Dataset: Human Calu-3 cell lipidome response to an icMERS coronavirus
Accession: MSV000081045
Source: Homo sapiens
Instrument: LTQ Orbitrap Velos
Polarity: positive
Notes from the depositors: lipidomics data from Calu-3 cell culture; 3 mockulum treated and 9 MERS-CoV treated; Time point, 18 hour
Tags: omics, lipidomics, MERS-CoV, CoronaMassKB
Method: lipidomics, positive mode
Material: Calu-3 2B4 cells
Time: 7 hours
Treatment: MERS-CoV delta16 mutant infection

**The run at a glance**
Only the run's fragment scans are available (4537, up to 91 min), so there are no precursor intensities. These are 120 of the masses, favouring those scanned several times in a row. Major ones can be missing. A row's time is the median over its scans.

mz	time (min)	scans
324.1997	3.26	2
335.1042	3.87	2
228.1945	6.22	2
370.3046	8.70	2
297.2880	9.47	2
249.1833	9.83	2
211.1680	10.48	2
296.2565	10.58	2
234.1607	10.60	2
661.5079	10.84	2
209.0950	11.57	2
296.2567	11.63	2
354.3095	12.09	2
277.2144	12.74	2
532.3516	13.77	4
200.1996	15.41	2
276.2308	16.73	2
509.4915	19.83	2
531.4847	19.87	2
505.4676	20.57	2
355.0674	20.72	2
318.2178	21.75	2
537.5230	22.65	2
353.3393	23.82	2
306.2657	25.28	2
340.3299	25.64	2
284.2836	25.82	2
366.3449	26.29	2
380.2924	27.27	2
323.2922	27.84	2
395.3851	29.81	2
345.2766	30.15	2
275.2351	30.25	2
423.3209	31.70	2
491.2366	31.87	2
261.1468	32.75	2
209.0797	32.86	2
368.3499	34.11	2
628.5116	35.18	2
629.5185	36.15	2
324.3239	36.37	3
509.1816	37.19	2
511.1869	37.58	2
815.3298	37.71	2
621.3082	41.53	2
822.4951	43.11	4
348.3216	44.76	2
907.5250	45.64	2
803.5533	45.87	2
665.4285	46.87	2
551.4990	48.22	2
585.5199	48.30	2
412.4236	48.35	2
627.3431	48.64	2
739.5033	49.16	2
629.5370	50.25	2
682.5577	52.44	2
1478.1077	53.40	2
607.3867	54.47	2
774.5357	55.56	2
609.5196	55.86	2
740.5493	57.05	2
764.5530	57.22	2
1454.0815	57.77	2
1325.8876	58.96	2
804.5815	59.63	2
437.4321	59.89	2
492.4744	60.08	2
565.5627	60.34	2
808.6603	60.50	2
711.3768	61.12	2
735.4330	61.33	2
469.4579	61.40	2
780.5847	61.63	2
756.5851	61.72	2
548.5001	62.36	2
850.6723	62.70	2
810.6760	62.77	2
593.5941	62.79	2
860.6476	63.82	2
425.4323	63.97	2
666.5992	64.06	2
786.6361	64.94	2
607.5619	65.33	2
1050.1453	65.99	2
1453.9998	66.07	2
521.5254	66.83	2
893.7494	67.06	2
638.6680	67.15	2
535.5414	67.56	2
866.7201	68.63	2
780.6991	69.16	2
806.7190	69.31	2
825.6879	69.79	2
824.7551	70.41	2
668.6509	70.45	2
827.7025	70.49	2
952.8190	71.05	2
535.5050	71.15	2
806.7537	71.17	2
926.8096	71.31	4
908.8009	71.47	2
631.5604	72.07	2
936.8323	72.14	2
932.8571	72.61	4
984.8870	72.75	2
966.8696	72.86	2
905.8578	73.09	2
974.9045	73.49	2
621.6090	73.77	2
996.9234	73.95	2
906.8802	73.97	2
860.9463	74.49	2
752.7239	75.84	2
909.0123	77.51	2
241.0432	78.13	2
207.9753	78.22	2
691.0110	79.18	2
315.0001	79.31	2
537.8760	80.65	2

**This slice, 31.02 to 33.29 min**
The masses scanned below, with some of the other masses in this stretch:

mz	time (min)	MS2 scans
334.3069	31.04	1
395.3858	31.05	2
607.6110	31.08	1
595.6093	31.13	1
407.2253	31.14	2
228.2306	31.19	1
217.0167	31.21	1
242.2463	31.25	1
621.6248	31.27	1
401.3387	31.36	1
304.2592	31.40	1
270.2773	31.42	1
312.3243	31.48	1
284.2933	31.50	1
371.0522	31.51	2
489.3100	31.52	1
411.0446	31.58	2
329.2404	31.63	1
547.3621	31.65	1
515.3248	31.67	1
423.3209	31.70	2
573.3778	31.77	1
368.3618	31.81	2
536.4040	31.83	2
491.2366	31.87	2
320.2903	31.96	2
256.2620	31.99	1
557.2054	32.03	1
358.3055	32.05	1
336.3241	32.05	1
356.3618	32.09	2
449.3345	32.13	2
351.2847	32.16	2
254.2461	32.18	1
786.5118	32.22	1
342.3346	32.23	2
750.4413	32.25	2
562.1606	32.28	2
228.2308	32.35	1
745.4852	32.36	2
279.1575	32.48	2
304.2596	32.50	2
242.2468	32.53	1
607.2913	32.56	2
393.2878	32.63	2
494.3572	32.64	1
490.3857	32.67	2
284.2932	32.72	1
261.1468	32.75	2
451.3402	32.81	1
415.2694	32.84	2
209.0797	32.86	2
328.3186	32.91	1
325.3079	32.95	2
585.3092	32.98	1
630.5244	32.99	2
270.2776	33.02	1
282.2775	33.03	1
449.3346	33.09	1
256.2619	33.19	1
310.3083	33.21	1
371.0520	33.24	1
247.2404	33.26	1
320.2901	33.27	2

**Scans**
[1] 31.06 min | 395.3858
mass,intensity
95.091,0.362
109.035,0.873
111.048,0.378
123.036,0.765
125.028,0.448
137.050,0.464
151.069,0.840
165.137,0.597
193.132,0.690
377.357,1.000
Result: Ion formula C26H51O2+; adduct and structure open. A better scan would help confirm this. Some main peaks are unassigned, so the spectrum may be mixed.

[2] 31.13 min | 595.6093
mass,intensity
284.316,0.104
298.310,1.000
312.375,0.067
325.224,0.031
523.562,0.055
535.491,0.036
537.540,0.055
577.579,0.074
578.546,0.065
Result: Best ion formula, uncertain: C38H79N2O2+. (p = 0.80).
Peak formulas, by exact mass:
- 298.310 = C19H40NO+

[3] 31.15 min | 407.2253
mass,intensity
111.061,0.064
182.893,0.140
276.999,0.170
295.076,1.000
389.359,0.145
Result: Ion formula C20H39O4S2+; adduct and structure open. A better scan would help confirm this. Some main peaks are unassigned, so the spectrum may be mixed.

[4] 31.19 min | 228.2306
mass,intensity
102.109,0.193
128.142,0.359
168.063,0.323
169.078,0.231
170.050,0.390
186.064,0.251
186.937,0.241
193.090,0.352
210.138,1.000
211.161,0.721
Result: Best ion formula, uncertain: C14H30NO+. Some main peaks are unassigned, so the spectrum may be mixed.

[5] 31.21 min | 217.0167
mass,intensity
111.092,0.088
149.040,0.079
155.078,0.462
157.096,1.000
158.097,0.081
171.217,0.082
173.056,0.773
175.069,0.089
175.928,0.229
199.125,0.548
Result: Formula: undetermined. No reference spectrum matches.

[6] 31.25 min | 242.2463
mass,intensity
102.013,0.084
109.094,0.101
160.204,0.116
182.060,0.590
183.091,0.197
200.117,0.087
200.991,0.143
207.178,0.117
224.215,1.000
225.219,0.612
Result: Best ion formula, uncertain: C15H32NO+.

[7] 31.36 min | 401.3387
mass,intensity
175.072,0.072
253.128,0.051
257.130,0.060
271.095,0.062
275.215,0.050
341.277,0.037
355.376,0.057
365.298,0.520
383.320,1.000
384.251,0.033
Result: Ion formula C27H45O2+; adduct and structure open. A better scan would help confirm this. Some main peaks are unassigned, so the spectrum may be mixed.

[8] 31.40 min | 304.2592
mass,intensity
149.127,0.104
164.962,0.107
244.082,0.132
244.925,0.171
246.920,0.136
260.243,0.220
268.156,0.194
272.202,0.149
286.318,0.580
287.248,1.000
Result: Ion formula C18H35NNaO+; adduct and structure open. This ion alone may not settle the call. Some main peaks are unassigned, so the spectrum may be mixed.

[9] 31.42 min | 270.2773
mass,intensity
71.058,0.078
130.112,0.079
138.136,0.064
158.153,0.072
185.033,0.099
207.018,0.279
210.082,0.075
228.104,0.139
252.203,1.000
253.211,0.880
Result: Best ion formula, uncertain: C17H36NO+. A better scan would help confirm this. Some main peaks are unassigned, so the spectrum may be mixed.

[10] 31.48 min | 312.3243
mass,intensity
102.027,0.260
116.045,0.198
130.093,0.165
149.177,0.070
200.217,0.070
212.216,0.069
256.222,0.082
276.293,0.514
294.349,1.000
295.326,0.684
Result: Best ion formula, uncertain: C20H42NO+. A better scan would help confirm this. Some main peaks are unassigned, so the spectrum may be mixed.

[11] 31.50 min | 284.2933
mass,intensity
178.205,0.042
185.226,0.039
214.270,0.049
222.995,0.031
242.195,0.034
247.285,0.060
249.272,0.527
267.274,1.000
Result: Best ion formula, uncertain: C18H38NO+. Some main peaks are unassigned, so the spectrum may be mixed.

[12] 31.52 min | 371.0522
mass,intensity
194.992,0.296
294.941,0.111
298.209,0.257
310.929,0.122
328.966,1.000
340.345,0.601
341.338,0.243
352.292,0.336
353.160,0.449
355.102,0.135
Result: Reads as metal adduct ion. A better scan would help confirm this. (p = 0.76)

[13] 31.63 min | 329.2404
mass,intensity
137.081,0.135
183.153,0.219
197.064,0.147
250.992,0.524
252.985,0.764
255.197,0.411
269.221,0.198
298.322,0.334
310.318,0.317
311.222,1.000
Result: Precursor loses C2H4O2 to 269.221. Formula: undetermined. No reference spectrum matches.

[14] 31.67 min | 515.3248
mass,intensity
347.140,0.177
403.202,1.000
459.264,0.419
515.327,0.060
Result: Likely formula C31H47O4P ([M+H]+, ion C31H48O4P+). (p = 0.85).
Peak formulas, by exact mass:
- 515.327 = C31H48O4P+ precursor
- 459.264 = C27H40O4P+ (loss of C4H8)
- 403.202 = C23H32O4P+ (loss of C8H16)
- 347.140 = C19H24O4P+ (loss of C12H24)

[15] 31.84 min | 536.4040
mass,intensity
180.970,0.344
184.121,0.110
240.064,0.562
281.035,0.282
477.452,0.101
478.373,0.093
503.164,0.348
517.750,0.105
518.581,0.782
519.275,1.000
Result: Best ion formula, uncertain: C28H59NO6P+.

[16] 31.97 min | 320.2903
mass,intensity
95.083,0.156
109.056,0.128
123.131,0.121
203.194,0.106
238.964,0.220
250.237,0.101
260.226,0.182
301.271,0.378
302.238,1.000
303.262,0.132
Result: Best ion formula, uncertain: C19H39NNaO+. This ion alone may not settle the call.

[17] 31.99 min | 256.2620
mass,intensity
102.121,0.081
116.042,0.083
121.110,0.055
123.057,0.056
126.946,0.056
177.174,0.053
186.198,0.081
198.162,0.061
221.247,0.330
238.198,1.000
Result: Best ion formula, uncertain: C16H34NO+. Some main peaks are unassigned, so the spectrum may be mixed.

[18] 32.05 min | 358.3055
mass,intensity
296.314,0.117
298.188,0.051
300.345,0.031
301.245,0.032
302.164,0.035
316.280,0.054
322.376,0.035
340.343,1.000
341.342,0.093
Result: Ion formula C22H41NNaO+; adduct and structure open. This ion alone may not settle the call.

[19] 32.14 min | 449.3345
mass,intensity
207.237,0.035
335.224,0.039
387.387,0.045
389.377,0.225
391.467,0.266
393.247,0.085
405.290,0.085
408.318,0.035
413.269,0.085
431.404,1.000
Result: Best ion formula, uncertain: C26H45N2O4+. A better scan would help confirm this. Some main peaks are unassigned, so the spectrum may be mixed.

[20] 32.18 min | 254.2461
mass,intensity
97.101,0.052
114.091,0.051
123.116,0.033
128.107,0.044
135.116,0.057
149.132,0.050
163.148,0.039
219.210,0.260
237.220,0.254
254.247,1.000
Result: A weak lead: FA 16:1 amide, C16H31NO, [M+H]+. (p = 0.60).
Peak formulas, by exact mass:
- 254.247 = C16H32NO+ precursor
- 237.220 = C16H29O+ (loss of NH3)
- 219.210 = C16H27+ (loss of H2O + NH3)
- 135.116 = C10H15+
- 128.107 = C7H14NO+ (loss of C9H18)
- 123.116 = C9H15+ (loss of C7H17NO)
- 114.091 = C6H12NO+ (loss of C10H20)
- 97.101 = C7H13+ (loss of C9H19NO)

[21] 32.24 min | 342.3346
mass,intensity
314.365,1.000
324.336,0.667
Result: Best ion formula, uncertain: C21H44NO2+. Some main peaks are unassigned, so the spectrum may be mixed.

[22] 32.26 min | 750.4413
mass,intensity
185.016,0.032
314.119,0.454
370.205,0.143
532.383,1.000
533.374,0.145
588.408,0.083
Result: Likely formula C44H61N3O6 ([M+Na]+, ion C44H61N3NaO6+). A better scan would help confirm this. (p = 0.80).
Ranked candidates for C44H61N3O6 [M+Na]+:
- CC(C)(C)c1cc(Cn2c(=O)n(Cc3cc(C(C)(C)C)c(O)c(C(C)(C)C)c3)c(=O)n(Cc3cc(C(C)(C)C)c(O)c(C(C)(C)C)c3)c2=O)ccc1O 17%
- none of these 83%
Peak formulas, by exact mass:
- 532.383 = C29H53N2NaO5+•

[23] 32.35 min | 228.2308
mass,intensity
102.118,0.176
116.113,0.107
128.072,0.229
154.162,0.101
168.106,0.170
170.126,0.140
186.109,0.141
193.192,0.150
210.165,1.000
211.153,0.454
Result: Best ion formula, uncertain: C14H30NO+. Some main peaks are unassigned, so the spectrum may be mixed.

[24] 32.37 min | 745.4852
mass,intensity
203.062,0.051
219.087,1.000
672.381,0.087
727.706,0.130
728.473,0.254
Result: Best ion formula, uncertain: C44H65N4O6+. This ion alone may not settle the call. (p = 0.70)

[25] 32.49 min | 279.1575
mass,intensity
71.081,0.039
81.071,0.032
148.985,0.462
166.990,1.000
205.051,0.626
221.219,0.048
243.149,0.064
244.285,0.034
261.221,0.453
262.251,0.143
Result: Ion formula C16H23O4+; adduct and structure open. A better scan would help confirm this. Some main peaks are unassigned, so the spectrum may be mixed.

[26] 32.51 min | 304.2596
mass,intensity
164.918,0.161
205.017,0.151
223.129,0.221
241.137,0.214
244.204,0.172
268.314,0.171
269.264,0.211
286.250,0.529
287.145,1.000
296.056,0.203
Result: Best ion formula, uncertain: C18H35NNaO+. This ion alone may not settle the call. Some main peaks are unassigned, so the spectrum may be mixed.

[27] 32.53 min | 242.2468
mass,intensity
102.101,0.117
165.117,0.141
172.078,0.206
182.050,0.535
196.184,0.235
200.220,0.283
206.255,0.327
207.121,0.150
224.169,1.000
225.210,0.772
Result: Best ion formula, uncertain: C15H32NO+. A better scan would help confirm this. Some main peaks are unassigned, so the spectrum may be mixed.

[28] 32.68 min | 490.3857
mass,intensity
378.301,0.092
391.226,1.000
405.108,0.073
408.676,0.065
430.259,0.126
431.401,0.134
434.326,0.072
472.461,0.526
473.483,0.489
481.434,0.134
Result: Best ion formula, uncertain: C30H52NO4+. Some main peaks are unassigned, so the spectrum may be mixed.

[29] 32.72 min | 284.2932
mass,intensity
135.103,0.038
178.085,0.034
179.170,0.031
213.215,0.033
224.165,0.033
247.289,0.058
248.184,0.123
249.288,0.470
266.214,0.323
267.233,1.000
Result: Best ion formula, uncertain: C18H38NO+. Some main peaks are unassigned, so the spectrum may be mixed.

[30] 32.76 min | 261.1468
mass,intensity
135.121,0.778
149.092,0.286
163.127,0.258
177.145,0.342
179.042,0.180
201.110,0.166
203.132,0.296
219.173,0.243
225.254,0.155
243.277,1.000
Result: Best ion formula, uncertain: C16H21O3+. A better scan would help confirm this. Some main peaks are unassigned, so the spectrum may be mixed.

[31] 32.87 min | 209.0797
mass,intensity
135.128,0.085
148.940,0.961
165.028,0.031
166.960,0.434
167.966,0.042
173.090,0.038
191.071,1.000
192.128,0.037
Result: Likely formula C11H12O4 ([M+H]+, ion C11H13O4+). Some main peaks are unassigned, so the spectrum may be mixed.

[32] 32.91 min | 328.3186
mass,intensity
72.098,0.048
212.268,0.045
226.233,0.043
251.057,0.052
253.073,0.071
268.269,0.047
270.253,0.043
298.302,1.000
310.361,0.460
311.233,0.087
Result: Best ion formula, uncertain: C20H42NO2+. Some main peaks are unassigned, so the spectrum may be mixed.

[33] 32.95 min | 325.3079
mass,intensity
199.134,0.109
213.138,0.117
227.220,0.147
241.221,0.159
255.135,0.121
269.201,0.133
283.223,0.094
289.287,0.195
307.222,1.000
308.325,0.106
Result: Best ion formula, uncertain: C21H41O2+. A better scan would help confirm this. Some main peaks are unassigned, so the spectrum may be mixed.

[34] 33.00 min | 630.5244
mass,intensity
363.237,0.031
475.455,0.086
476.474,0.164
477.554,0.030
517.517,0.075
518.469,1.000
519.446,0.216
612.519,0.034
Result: Reads as inorganic or metal-containing ion. A better scan would help confirm this. (p = 0.75)

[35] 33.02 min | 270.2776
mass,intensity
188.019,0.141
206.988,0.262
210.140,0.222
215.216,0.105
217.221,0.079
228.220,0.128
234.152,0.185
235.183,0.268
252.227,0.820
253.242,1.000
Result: Best ion formula, uncertain: C17H36NO+. A better scan would help confirm this. Some main peaks are unassigned, so the spectrum may be mixed.

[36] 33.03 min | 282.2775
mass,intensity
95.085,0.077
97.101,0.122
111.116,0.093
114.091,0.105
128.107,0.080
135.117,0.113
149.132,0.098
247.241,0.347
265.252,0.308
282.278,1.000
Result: A weak lead: FA 18:1 amide, C18H35NO, [M+H]+. (p = 0.61).
Peak formulas, by exact mass:
- 282.278 = C18H36NO+ precursor
- 265.252 = C18H33O+ (loss of NH3)
- 247.241 = C18H31+ (loss of H2O + NH3)
- 149.132 = C11H17+
- 135.117 = C10H15+
- 128.107 = C7H14NO+ (loss of C11H22)
- 114.091 = C6H12NO+ (loss of C12H24)
- 111.116 = C8H15+ (loss of C10H21NO)
- 97.101 = C7H13+ (loss of C11H23NO)
- 95.085 = C7H11+ (loss of C11H25NO)

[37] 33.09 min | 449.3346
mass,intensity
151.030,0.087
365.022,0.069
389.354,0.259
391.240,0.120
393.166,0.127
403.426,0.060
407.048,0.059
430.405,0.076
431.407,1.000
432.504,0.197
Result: Best ion formula, uncertain: C26H45N2O4+. A better scan would help confirm this. Some main peaks are unassigned, so the spectrum may be mixed.

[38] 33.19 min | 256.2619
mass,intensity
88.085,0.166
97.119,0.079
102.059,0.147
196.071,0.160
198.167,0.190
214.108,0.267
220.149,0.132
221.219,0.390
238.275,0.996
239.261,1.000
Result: Best ion formula, uncertain: C16H34NO+. Some main peaks are unassigned, so the spectrum may be mixed.

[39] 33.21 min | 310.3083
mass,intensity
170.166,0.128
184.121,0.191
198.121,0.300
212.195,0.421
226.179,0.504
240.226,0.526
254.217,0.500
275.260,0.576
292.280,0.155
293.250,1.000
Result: Best ion formula, uncertain: C20H40NO+. Some main peaks are unassigned, so the spectrum may be mixed.

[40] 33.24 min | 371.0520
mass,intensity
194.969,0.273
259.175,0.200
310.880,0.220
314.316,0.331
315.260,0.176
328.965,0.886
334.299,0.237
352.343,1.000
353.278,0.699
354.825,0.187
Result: Reads as metal adduct ion. A better scan would help confirm this. (p = 0.76)

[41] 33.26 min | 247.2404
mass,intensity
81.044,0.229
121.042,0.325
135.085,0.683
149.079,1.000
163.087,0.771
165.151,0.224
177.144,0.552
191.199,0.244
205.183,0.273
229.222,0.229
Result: Ion formula C18H31+; adduct and structure open. A better scan would help confirm this. Some main peaks are unassigned, so the spectrum may be mixed.

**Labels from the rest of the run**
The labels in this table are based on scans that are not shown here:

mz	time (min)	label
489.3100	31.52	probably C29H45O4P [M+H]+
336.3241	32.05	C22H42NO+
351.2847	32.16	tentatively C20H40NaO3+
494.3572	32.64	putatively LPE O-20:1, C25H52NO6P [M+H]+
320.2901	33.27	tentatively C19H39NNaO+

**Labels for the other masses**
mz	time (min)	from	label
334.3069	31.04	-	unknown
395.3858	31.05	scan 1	probably C26H51O2+ (the spectrum may be mixed)
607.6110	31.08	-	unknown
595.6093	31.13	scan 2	tentatively C38H79N2O2+
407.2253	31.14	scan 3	probably C20H39O4S2+ (the spectrum may be mixed)
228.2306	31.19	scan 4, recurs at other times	tentatively C14H30NO+ (the spectrum may be mixed) (perhaps background, or a peak's tail)
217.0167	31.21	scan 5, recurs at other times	unknown (perhaps background, or a peak's tail)
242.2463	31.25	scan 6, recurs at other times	tentatively C15H32NO+ (perhaps background, or a peak's tail)
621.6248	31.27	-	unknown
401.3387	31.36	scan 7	probably C27H45O2+ (the spectrum may be mixed)
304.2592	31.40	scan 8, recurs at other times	probably C18H35NNaO+ (the spectrum may be mixed) (perhaps background, or a peak's tail)
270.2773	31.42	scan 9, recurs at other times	tentatively C17H36NO+ (the spectrum may be mixed) (perhaps background, or a peak's tail)
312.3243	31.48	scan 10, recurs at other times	tentatively C20H42NO+ (the spectrum may be mixed) (perhaps background, or a peak's tail)
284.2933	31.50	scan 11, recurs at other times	tentatively C18H38NO+ (the spectrum may be mixed) (perhaps background, or a peak's tail)
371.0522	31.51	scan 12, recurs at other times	probably a metal adduct ion (perhaps background, or a peak's tail)
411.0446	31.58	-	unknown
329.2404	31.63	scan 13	unknown
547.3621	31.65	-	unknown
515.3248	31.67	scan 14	probably C31H47O4P [M+H]+
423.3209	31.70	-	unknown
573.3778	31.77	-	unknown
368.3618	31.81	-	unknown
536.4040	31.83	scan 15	tentatively C28H59NO6P+
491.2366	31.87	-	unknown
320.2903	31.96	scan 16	tentatively C19H39NNaO+
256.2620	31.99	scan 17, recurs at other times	tentatively C16H34NO+ (the spectrum may be mixed) (perhaps background, or a peak's tail)
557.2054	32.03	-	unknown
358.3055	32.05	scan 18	probably C22H41NNaO+
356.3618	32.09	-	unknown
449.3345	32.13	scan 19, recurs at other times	tentatively C26H45N2O4+ (the spectrum may be mixed) (perhaps background, or a peak's tail)
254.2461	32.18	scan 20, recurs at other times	tentatively FA 16:1 amide, C16H31NO [M+H]+ (perhaps background, or a peak's tail)
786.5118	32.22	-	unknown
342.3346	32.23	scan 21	tentatively C21H44NO2+ (the spectrum may be mixed)
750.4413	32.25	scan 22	probably C44H61N3O6 [M+Na]+
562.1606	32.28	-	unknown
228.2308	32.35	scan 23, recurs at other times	tentatively C14H30NO+ (the spectrum may be mixed) (perhaps background, or a peak's tail)
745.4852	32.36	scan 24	tentatively C44H65N4O6+
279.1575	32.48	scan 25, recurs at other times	probably C16H23O4+ (the spectrum may be mixed) (perhaps background, or a peak's tail)
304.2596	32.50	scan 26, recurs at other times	tentatively C18H35NNaO+ (the spectrum may be mixed) (perhaps background, or a peak's tail)
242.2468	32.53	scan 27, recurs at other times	tentatively C15H32NO+ (the spectrum may be mixed) (perhaps background, or a peak's tail)
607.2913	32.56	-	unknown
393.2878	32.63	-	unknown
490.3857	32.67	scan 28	tentatively C30H52NO4+ (the spectrum may be mixed)
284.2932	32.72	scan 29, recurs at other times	tentatively C18H38NO+ (the spectrum may be mixed) (perhaps background, or a peak's tail)
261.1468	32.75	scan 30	tentatively C16H21O3+ (the spectrum may be mixed)
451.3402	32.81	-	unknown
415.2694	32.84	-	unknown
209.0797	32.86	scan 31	probably C11H12O4 [M+H]+ (the spectrum may be mixed)
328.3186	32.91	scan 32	tentatively C20H42NO2+ (the spectrum may be mixed)
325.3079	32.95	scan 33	tentatively C21H41O2+ (the spectrum may be mixed)
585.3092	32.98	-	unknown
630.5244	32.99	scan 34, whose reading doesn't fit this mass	unknown
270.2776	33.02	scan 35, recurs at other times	tentatively C17H36NO+ (the spectrum may be mixed) (perhaps background, or a peak's tail)
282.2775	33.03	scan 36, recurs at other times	tentatively FA 18:1 amide, C18H35NO [M+H]+, usually a lab contaminant (perhaps background, or a peak's tail)
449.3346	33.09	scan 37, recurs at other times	tentatively C26H45N2O4+ (the spectrum may be mixed) (perhaps background, or a peak's tail)
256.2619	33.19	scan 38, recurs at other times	tentatively C16H34NO+ (the spectrum may be mixed) (perhaps background, or a peak's tail)
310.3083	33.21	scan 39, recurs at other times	tentatively C20H40NO+ (the spectrum may be mixed) (perhaps background, or a peak's tail)
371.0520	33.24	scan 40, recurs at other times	probably a metal adduct ion (perhaps background, or a peak's tail)
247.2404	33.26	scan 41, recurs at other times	probably C18H31+ (the spectrum may be mixed) (perhaps background, or a peak's tail)